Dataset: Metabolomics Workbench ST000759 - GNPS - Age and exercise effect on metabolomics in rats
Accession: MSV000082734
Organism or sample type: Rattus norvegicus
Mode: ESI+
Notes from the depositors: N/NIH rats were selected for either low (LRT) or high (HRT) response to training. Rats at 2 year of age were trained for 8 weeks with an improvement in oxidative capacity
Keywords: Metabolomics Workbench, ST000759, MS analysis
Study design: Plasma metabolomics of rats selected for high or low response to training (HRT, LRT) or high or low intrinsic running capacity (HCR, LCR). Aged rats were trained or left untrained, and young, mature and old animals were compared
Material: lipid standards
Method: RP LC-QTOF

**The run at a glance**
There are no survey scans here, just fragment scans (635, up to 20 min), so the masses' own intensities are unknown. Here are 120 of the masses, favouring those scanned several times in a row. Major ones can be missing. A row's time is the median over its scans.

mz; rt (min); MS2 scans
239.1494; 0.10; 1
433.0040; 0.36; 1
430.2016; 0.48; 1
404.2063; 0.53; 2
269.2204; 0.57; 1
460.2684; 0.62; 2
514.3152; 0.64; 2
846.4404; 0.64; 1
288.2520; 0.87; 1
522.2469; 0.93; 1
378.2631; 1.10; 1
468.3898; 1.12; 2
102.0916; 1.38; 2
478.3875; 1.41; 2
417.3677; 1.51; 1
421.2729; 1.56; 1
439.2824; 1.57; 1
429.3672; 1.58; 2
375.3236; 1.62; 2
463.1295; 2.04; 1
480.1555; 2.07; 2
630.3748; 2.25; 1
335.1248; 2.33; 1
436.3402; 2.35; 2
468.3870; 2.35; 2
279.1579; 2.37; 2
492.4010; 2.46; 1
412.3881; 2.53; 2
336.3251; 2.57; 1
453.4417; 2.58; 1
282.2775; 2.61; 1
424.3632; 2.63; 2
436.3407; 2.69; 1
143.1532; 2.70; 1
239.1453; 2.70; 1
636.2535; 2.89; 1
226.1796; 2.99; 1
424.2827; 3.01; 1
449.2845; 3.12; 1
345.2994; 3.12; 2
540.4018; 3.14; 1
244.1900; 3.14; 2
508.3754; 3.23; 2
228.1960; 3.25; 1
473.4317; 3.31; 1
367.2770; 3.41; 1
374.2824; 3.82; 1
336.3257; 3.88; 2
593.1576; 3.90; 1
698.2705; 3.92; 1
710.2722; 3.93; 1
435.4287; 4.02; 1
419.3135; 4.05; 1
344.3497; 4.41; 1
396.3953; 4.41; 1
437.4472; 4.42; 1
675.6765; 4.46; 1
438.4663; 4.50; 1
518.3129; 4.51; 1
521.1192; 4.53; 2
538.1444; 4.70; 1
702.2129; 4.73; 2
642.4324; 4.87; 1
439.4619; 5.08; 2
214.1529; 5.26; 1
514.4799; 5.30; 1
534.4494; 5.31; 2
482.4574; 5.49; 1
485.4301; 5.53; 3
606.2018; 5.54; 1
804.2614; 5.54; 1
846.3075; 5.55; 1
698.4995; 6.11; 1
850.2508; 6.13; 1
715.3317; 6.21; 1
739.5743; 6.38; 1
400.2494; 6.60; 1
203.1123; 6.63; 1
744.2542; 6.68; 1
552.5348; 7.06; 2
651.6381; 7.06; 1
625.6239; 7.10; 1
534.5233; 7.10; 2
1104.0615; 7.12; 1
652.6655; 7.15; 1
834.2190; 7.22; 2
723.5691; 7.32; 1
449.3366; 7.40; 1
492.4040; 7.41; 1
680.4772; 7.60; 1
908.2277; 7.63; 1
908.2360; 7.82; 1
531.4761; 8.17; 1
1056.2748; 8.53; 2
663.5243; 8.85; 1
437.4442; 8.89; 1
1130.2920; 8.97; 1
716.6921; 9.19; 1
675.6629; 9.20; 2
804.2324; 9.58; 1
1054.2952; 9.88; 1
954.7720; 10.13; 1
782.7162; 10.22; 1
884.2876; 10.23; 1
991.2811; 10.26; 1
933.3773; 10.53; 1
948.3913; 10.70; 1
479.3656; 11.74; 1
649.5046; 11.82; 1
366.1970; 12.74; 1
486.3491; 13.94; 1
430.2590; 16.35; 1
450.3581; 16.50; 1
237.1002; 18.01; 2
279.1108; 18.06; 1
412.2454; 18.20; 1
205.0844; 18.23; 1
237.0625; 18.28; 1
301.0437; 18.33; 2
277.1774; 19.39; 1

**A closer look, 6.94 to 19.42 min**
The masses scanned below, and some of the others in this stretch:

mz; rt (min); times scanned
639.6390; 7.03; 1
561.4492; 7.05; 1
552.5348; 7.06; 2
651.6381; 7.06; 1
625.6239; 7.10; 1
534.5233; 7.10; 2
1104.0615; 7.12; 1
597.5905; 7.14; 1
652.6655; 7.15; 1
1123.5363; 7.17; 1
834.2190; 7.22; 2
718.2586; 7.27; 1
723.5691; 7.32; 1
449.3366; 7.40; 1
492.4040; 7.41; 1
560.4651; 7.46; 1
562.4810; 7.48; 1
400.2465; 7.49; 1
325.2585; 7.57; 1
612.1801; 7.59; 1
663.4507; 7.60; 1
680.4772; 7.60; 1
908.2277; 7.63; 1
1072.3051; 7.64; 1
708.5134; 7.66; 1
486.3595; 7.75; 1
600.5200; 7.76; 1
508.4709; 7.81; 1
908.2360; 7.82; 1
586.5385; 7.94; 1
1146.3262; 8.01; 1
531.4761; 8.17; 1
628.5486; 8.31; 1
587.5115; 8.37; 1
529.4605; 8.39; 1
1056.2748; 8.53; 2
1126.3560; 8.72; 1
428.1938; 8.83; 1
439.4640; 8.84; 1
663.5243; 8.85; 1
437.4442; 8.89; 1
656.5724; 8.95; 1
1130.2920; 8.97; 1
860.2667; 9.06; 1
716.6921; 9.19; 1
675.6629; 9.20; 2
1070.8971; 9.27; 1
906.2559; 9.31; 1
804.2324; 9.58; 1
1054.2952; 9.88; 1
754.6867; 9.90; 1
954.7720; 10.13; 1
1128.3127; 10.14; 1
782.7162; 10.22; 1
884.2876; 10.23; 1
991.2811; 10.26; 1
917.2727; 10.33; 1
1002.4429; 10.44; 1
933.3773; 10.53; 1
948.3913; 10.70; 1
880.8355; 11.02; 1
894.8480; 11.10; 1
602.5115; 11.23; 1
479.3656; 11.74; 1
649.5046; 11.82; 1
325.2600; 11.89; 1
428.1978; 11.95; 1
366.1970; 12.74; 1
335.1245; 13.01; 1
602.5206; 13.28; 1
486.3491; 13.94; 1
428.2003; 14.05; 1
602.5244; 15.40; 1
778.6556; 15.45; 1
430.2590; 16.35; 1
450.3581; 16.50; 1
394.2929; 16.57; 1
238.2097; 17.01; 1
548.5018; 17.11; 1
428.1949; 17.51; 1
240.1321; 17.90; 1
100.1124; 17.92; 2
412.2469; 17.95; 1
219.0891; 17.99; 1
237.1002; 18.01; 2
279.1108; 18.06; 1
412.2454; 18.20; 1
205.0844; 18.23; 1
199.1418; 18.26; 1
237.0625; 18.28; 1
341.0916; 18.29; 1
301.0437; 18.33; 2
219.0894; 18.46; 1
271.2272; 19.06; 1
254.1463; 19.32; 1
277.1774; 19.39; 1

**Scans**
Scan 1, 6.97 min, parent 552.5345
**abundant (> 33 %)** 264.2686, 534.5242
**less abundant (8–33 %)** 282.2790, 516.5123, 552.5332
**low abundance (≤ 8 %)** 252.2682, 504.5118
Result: Lipid: Cer 18:1;O2/17:0 (C35H69NO3, [M+H]+).
Annotated peaks:
552.5332 C35H70NO3+ (precursor)
534.5242 C35H68NO2+ (loss of H2O)
516.5123 C35H66NO+ (loss of 2 H2O)
282.2790 C18H36NO+
264.2686 C18H34N+
252.2682 C17H34N+

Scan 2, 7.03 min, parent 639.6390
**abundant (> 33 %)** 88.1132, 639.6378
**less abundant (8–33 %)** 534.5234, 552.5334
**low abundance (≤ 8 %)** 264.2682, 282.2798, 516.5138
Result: Fragments with one fitting formula: 88.1132 C5H14N+. Tentative formulas, best first: C40H83N2O3+ 0.35. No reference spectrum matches.

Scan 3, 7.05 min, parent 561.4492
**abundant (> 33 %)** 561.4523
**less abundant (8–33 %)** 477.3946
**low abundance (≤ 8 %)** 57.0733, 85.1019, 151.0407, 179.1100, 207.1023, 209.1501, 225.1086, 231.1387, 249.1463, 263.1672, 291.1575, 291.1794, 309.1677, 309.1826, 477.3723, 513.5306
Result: C35H61O5+; most likely C35H60O5 as [M+H]+. No structure assigned.
Annotated peaks:
561.4523 C35H61O5+ (precursor)
477.3946 C30H53O4+ (loss of C5H8O)
477.3723 C33H49O2+
309.1677 C17H25O5+
291.1575 C17H23O4+
263.1672 C16H23O3+
249.1463 C15H21O3+
231.1387 C15H19O2+
207.1023 C12H15O3+
151.0407 C8H7O3+
85.1019 C6H13+

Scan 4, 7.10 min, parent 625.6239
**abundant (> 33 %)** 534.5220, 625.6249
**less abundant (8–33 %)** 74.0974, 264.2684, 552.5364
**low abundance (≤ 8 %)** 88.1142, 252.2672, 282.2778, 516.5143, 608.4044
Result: Fragments with one fitting formula: 74.0974 C4H12N+. Tentative formulas, best first: C39H81N2O3+ 0.19. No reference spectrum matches.

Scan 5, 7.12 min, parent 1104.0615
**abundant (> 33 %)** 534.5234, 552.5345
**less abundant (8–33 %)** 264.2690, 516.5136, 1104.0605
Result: Comes out with scan 1, and the two masses fit one molecule, C35H69NO3, as [M+H]+ there and [2M+H]+ here. That would make the ion C70H139N2O6+.

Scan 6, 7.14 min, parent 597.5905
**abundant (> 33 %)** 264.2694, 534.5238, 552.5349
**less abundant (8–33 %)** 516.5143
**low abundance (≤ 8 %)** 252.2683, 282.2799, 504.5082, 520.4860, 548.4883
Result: Reads as inorganic or metal-containing ion.

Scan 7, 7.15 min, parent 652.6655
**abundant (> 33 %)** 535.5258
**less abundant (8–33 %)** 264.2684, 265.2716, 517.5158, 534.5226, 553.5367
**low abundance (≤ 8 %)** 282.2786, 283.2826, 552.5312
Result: Reads as inorganic or metal-containing ion.

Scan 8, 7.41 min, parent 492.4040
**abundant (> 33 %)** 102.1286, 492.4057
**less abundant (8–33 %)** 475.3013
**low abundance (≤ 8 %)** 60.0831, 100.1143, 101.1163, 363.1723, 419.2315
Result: Fragments with one fitting formula: 102.1286 C6H16N+. Tentative formulas, best first: C30H54NO4+ 0.28. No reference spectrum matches.

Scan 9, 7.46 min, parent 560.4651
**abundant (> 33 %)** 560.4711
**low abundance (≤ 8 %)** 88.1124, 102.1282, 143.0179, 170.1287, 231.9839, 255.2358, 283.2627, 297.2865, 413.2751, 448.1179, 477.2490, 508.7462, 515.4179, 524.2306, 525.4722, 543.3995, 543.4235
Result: Fragments with one fitting formula: 102.1282 C6H16N+, 88.1124 C5H14N+. No formula scored well. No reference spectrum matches.

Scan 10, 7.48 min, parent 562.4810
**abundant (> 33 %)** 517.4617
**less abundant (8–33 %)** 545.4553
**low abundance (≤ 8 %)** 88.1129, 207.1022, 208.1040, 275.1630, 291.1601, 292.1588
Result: Ion formula probably C35H64NO4+. A better scan would help confirm this.
Annotated peaks:
545.4553 C35H61O4+ (loss of NH3)
517.4617 C34H61O3+ (loss of CH3NO)
207.1022 C12H15O3+
88.1129 C5H14N+

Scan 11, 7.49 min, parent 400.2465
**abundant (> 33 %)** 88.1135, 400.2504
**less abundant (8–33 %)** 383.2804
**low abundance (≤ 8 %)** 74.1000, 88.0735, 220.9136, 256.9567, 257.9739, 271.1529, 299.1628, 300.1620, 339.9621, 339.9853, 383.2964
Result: Fragments with one fitting formula: 88.1135 C5H14N+. Tentative formulas, best first: C24H34NO4+ 0.14. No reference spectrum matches.

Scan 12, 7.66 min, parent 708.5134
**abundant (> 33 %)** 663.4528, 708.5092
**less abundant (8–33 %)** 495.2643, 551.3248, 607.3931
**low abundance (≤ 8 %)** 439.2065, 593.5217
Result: Losses from the precursor: C2H7N to 663.4528. Tentative formulas, best first: C37H75NO9P+ 0.17. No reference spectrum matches.

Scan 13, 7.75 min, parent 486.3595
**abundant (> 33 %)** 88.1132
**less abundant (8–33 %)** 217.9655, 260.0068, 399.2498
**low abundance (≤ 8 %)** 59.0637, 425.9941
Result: Ion formula probably C28H49NNaO4+. Another ion of the same compound would help confirm this.
Annotated peaks:
399.2498 C23H36NaO4+ (loss of C5H13N)
88.1132 C5H14N+

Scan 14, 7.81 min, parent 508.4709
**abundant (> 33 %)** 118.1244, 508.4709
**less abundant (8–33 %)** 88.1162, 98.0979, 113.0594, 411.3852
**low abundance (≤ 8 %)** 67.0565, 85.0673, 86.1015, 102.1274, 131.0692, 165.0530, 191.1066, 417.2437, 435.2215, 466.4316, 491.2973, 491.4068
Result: Tentative formulas, best first: C32H62NO3+ 0.65. Assuming C32H62NO3+: fragments: 411.3852 C26H51O3+, 191.1066 C12H15O2+, 131.0692 C6H11O3+, 118.1244 C6H16NO+, 113.0594 C6H9O2+, 102.1274 C6H16N+, 98.0979 C6H12N+. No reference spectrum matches.

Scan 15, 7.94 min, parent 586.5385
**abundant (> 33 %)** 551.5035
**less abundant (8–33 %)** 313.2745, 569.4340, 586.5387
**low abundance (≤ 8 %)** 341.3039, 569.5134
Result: C35H72NO5+; most likely C35H68O5 as [M+NH4]+. No structure assigned. Likely class: Glycerolipids.
Annotated peaks:
586.5387 C35H72NO5+ (precursor)
551.5035 C35H67O4+ (loss of H2O + NH3)
313.2745 C19H37O3+

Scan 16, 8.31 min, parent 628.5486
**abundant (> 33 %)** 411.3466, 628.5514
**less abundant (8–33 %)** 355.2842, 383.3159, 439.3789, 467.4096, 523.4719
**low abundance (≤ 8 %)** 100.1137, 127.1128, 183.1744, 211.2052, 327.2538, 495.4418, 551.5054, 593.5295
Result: The ion is C37H74NO6+. Likely class: Glycerolipids.
Annotated peaks:
628.5514 C37H74NO6+ (precursor)
523.4719 C33H63O4+ (loss of C4H11NO2)
495.4418 C31H59O4+ (loss of C6H15NO2)
467.4096 C29H55O4+ (loss of C8H19NO2)
439.3789 C27H51O4+ (loss of C10H23NO2)
411.3466 C25H47O4+
383.3159 C23H43O4+
355.2842 C21H39O4+
327.2538 C19H35O4+

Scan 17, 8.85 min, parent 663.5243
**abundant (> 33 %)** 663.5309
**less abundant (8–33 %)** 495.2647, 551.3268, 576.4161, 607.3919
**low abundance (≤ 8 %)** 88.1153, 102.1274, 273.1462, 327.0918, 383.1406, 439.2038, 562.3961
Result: Ion formula probably C39H76KO5+. Another ion of the same compound would help confirm this.

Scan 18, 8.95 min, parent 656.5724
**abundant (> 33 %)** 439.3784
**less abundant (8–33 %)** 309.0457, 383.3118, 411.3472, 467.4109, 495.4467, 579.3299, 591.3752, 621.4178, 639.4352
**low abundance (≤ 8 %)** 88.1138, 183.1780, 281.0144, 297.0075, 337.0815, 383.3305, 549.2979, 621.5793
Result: Ion formula probably C39H78NO6+.
Annotated peaks:
495.4467 C31H59O4+ (loss of C8H19NO2)
467.4109 C29H55O4+ (loss of C10H23NO2)
439.3784 C27H51O4+
411.3472 C25H47O4+
383.3118 C23H43O4+

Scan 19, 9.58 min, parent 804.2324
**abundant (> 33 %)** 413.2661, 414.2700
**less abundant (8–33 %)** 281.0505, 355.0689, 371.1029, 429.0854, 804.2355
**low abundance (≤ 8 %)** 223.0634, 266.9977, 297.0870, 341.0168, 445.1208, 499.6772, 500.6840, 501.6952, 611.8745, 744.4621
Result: Reads as siloxane background ion. A better scan would help confirm this.

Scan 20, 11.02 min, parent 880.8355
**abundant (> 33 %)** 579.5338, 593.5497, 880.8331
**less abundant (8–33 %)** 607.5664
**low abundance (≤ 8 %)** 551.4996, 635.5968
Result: C55H110NO6+; most likely C55H106O6 as [M+NH4]+. No structure assigned. Likely class: Glycerolipids.
Annotated peaks:
880.8331 C55H110NO6+ (precursor)
635.5968 C41H79O4+
607.5664 C39H75O4+
593.5497 C38H73O4+
579.5338 C37H71O4+

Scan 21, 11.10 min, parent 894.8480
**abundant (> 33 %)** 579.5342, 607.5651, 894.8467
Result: C56H112NO6+; most likely C56H108O6 as [M+NH4]+. No structure assigned.
Annotated peaks:
894.8467 C56H112NO6+ (precursor)
607.5651 C39H75O4+
579.5342 C37H71O4+

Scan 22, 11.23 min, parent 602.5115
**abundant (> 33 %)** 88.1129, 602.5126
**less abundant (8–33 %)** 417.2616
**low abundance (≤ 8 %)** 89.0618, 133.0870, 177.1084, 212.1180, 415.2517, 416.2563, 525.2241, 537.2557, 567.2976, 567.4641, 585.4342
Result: Fragments with one fitting formula: 88.1129 C5H14N+. Tentative formulas, best first: C38H68NO4+ 0.27. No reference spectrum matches.

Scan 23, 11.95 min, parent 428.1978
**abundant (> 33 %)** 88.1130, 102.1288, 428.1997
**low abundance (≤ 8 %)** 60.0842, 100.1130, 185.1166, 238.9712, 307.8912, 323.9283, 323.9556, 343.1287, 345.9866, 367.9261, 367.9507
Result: Fragments with one fitting formula: 102.1288 C6H16N+, 88.1130 C5H14N+. Tentative formulas, best first: C24H31NO4P+ 0.33. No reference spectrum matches.

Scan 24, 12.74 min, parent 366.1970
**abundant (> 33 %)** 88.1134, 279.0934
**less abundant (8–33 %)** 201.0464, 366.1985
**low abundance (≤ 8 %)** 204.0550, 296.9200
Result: Fragments with one fitting formula: 88.1134 C5H14N+. Tentative formulas, best first: C22H28N3S+ 0.09. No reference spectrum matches.

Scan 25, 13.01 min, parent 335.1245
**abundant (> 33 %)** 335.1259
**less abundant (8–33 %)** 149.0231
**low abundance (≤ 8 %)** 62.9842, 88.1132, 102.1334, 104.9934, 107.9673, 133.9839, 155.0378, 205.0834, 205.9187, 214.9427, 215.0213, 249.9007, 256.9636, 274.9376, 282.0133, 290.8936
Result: Fragments with one fitting formula: 88.1132 C5H14N+. Tentative formulas, best first: C16H19N2O6+ 0.13. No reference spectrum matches.

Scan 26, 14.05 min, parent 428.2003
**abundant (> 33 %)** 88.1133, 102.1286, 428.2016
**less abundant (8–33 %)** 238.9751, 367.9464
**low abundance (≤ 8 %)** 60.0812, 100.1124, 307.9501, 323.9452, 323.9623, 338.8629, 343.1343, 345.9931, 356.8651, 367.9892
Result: Fragments with one fitting formula: 102.1286 C6H16N+, 100.1124 C6H14N+, 88.1133 C5H14N+. Tentative formulas, best first: C31H26NO+ 0.22; C23H30N3O3S+ 0.08. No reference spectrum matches.

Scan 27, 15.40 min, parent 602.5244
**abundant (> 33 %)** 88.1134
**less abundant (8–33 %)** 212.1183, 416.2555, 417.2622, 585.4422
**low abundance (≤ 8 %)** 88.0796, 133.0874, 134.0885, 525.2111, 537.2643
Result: Fragments with one fitting formula: 88.1134 C5H14N+. Tentative formulas, best first: C35H73NO4P+ 0.15. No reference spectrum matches.

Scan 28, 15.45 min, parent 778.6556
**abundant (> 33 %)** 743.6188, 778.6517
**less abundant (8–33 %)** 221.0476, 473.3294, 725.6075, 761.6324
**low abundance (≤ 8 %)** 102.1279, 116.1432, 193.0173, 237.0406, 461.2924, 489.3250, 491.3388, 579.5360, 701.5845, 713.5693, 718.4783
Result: Losses from the precursor: NH3 to 761.6324, H2O + NH3 to 743.6188. No formula scored well. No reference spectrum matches.

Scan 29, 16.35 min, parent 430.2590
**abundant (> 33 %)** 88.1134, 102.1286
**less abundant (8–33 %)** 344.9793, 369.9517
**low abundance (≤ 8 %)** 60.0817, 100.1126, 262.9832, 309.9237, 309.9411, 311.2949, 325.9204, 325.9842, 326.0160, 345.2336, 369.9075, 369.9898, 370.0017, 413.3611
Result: Fragments with one fitting formula: 102.1286 C6H16N+, 88.1134 C5H14N+. Tentative formulas, best first: C22H40NO5S+ 0.13; C25H36NO5+ 0.12. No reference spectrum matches.

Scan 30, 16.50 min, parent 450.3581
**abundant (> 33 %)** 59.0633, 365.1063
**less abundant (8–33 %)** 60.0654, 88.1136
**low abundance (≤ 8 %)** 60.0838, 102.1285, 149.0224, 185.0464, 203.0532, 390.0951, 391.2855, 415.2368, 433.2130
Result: Fragments with one fitting formula: 102.1285 C6H16N+, 88.1136 C5H14N+. No formula scored well. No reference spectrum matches.

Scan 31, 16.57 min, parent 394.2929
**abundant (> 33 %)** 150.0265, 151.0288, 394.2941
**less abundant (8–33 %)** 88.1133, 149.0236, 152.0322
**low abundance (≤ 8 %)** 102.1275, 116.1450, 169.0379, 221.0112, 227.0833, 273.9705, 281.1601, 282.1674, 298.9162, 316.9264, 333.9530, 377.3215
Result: Fragments with one fitting formula: 116.1450 C7H18N+, 102.1275 C6H16N+, 88.1133 C5H14N+. No formula scored well. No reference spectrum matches.

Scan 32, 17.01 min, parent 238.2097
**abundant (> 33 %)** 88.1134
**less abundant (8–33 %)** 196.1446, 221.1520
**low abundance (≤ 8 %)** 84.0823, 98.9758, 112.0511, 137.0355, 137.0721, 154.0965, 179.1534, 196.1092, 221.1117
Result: No formula scored well. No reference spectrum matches.

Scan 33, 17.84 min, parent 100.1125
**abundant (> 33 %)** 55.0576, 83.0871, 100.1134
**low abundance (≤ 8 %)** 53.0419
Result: The ion is C6H14N+.

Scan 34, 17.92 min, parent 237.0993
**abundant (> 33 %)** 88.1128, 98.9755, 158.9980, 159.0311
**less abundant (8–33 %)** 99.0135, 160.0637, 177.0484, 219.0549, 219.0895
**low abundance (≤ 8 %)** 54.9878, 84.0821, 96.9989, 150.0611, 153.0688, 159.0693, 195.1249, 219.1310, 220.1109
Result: Reads as metal adduct ion.

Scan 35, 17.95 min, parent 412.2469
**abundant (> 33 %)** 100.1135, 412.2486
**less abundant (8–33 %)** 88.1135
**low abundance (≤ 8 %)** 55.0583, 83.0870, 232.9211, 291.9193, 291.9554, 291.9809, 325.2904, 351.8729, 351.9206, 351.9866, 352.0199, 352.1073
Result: Fragments with one fitting formula: 100.1135 C6H14N+, 88.1135 C5H14N+, 83.0870 C6H11+. Tentative formulas, best first: C25H34NO4+ 0.19. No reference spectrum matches.

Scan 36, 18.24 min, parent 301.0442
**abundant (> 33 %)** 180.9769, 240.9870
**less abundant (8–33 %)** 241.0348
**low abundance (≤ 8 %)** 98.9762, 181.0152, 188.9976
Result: Reads as inorganic or metal-containing ion.

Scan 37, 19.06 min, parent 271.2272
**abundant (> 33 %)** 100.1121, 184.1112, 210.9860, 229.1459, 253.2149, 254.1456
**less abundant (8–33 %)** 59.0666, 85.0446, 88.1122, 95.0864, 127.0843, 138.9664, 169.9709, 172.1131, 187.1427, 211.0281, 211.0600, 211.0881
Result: Fragments with one fitting formula: 95.0864 C7H11+. No formula scored well. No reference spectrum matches.

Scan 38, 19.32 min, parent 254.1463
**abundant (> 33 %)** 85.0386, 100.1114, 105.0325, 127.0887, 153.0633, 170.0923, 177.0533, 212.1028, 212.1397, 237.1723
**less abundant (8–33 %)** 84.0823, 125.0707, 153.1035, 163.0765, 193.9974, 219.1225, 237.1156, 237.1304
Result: Fragments with one fitting formula: 100.1114 C6H14N+, 85.0386 C3H5N2O+, 84.0823 C5H10N+. Possible markers: 84.0823 (lysine or pipecolate immonium). No formula scored well. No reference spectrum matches.

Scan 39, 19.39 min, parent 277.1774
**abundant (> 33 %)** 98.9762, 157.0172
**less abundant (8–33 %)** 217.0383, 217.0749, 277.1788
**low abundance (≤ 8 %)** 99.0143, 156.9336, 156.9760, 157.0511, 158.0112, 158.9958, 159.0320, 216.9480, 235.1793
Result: Reads as calcium adduct ion (CaC11H29N2O3+).

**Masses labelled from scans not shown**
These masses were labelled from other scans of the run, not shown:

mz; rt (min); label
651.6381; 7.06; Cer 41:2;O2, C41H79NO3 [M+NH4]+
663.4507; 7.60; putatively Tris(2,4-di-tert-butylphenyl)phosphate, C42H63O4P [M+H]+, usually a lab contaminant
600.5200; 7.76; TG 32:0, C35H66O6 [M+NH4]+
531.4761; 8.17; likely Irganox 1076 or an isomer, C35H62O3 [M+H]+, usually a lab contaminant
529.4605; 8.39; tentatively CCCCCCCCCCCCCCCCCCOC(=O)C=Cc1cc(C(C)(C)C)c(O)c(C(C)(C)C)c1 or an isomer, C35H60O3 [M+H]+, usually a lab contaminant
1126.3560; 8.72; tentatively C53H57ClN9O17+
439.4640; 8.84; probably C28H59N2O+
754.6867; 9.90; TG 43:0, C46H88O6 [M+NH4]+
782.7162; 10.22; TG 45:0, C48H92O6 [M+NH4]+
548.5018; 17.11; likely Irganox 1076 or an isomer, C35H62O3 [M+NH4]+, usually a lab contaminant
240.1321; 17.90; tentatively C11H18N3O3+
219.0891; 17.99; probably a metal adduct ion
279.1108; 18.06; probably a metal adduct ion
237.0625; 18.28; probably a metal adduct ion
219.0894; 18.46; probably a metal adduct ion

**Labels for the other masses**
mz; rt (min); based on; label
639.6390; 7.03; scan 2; unlabelled
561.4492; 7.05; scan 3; probably C35H60O5 [M+H]+
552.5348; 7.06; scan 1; Cer 18:1;O2/17:0, C35H69NO3 [M+H]+
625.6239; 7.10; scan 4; unlabelled
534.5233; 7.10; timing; probably [M+H-H2O]+ of the molecule that gives 552.5348 (Cer 18:1;O2/17:0)
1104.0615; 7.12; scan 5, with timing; probably [2M+H]+ of the molecule that gives 552.5348 (Cer 18:1;O2/17:0)
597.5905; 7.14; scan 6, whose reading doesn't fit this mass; unlabelled
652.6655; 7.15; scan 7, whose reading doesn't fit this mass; unlabelled
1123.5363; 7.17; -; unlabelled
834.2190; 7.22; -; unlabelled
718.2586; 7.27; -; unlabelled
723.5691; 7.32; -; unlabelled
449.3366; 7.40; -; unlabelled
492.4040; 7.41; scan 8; unlabelled
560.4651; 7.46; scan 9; unlabelled
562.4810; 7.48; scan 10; tentatively C35H64NO4+
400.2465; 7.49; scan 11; unlabelled
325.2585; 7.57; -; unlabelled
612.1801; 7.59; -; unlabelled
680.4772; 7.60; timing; probably [M+NH4]+ of the molecule that gives 663.4507 (putatively Tris(2,4-di-tert-butylphenyl)phosphate), usually a lab contaminant
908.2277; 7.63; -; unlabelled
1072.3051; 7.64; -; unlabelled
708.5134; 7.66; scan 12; unlabelled
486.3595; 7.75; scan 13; tentatively C28H49NNaO4+
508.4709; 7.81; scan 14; unlabelled
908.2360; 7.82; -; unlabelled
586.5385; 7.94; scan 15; probably C35H68O5 [M+NH4]+
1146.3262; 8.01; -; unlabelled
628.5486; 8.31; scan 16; C37H74NO6+
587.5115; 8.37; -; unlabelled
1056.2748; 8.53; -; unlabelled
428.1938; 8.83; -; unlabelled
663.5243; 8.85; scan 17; tentatively C39H76KO5+
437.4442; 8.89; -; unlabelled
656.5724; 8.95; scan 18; tentatively C39H78NO6+
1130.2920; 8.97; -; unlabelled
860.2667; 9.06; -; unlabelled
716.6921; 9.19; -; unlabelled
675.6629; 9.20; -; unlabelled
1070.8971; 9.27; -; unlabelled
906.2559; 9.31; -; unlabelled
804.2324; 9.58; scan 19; probably a siloxane background ion
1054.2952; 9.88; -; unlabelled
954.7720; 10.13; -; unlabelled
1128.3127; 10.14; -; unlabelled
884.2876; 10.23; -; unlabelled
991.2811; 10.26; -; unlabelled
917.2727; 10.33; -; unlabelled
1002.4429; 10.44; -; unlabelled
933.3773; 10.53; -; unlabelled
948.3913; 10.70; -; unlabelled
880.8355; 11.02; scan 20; probably C55H106O6 [M+NH4]+
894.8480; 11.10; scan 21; probably C56H108O6 [M+NH4]+
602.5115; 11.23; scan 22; unlabelled
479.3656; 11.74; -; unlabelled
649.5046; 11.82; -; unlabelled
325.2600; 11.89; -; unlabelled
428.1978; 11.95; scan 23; unlabelled
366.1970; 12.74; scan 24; unlabelled
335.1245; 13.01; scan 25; unlabelled
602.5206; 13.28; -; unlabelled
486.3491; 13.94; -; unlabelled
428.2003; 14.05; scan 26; unlabelled
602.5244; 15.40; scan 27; unlabelled
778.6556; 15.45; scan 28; unlabelled
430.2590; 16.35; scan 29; unlabelled
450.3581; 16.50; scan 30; unlabelled
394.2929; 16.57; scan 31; unlabelled
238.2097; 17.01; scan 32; unlabelled
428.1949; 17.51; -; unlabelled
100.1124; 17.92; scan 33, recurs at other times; probably C6H14N+ (perhaps background, or a peak's tail)
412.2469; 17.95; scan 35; unlabelled
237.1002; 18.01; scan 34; probably a metal adduct ion
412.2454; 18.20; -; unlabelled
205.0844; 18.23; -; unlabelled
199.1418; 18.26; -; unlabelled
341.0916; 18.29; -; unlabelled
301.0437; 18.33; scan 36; probably an inorganic or metal-containing ion
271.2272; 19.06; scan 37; unlabelled
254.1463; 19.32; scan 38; unlabelled
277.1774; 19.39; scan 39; probably a calcium adduct ion

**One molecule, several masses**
- At 7.06 min, 3 masses probably come from one molecule, Cer 18:1;O2/17:0 (C35H69NO3): 552.5348 [M+H]+, 534.5233 [M+H-H2O]+ and 1104.0615 [2M+H]+.
- At 7.60 min, 2 masses probably come from one molecule, putatively Tris(2,4-di-tert-butylphenyl)phosphate (C42H63O4P), usually a lab contaminant: 663.4507 [M+H]+ and 680.4772 [M+NH4]+.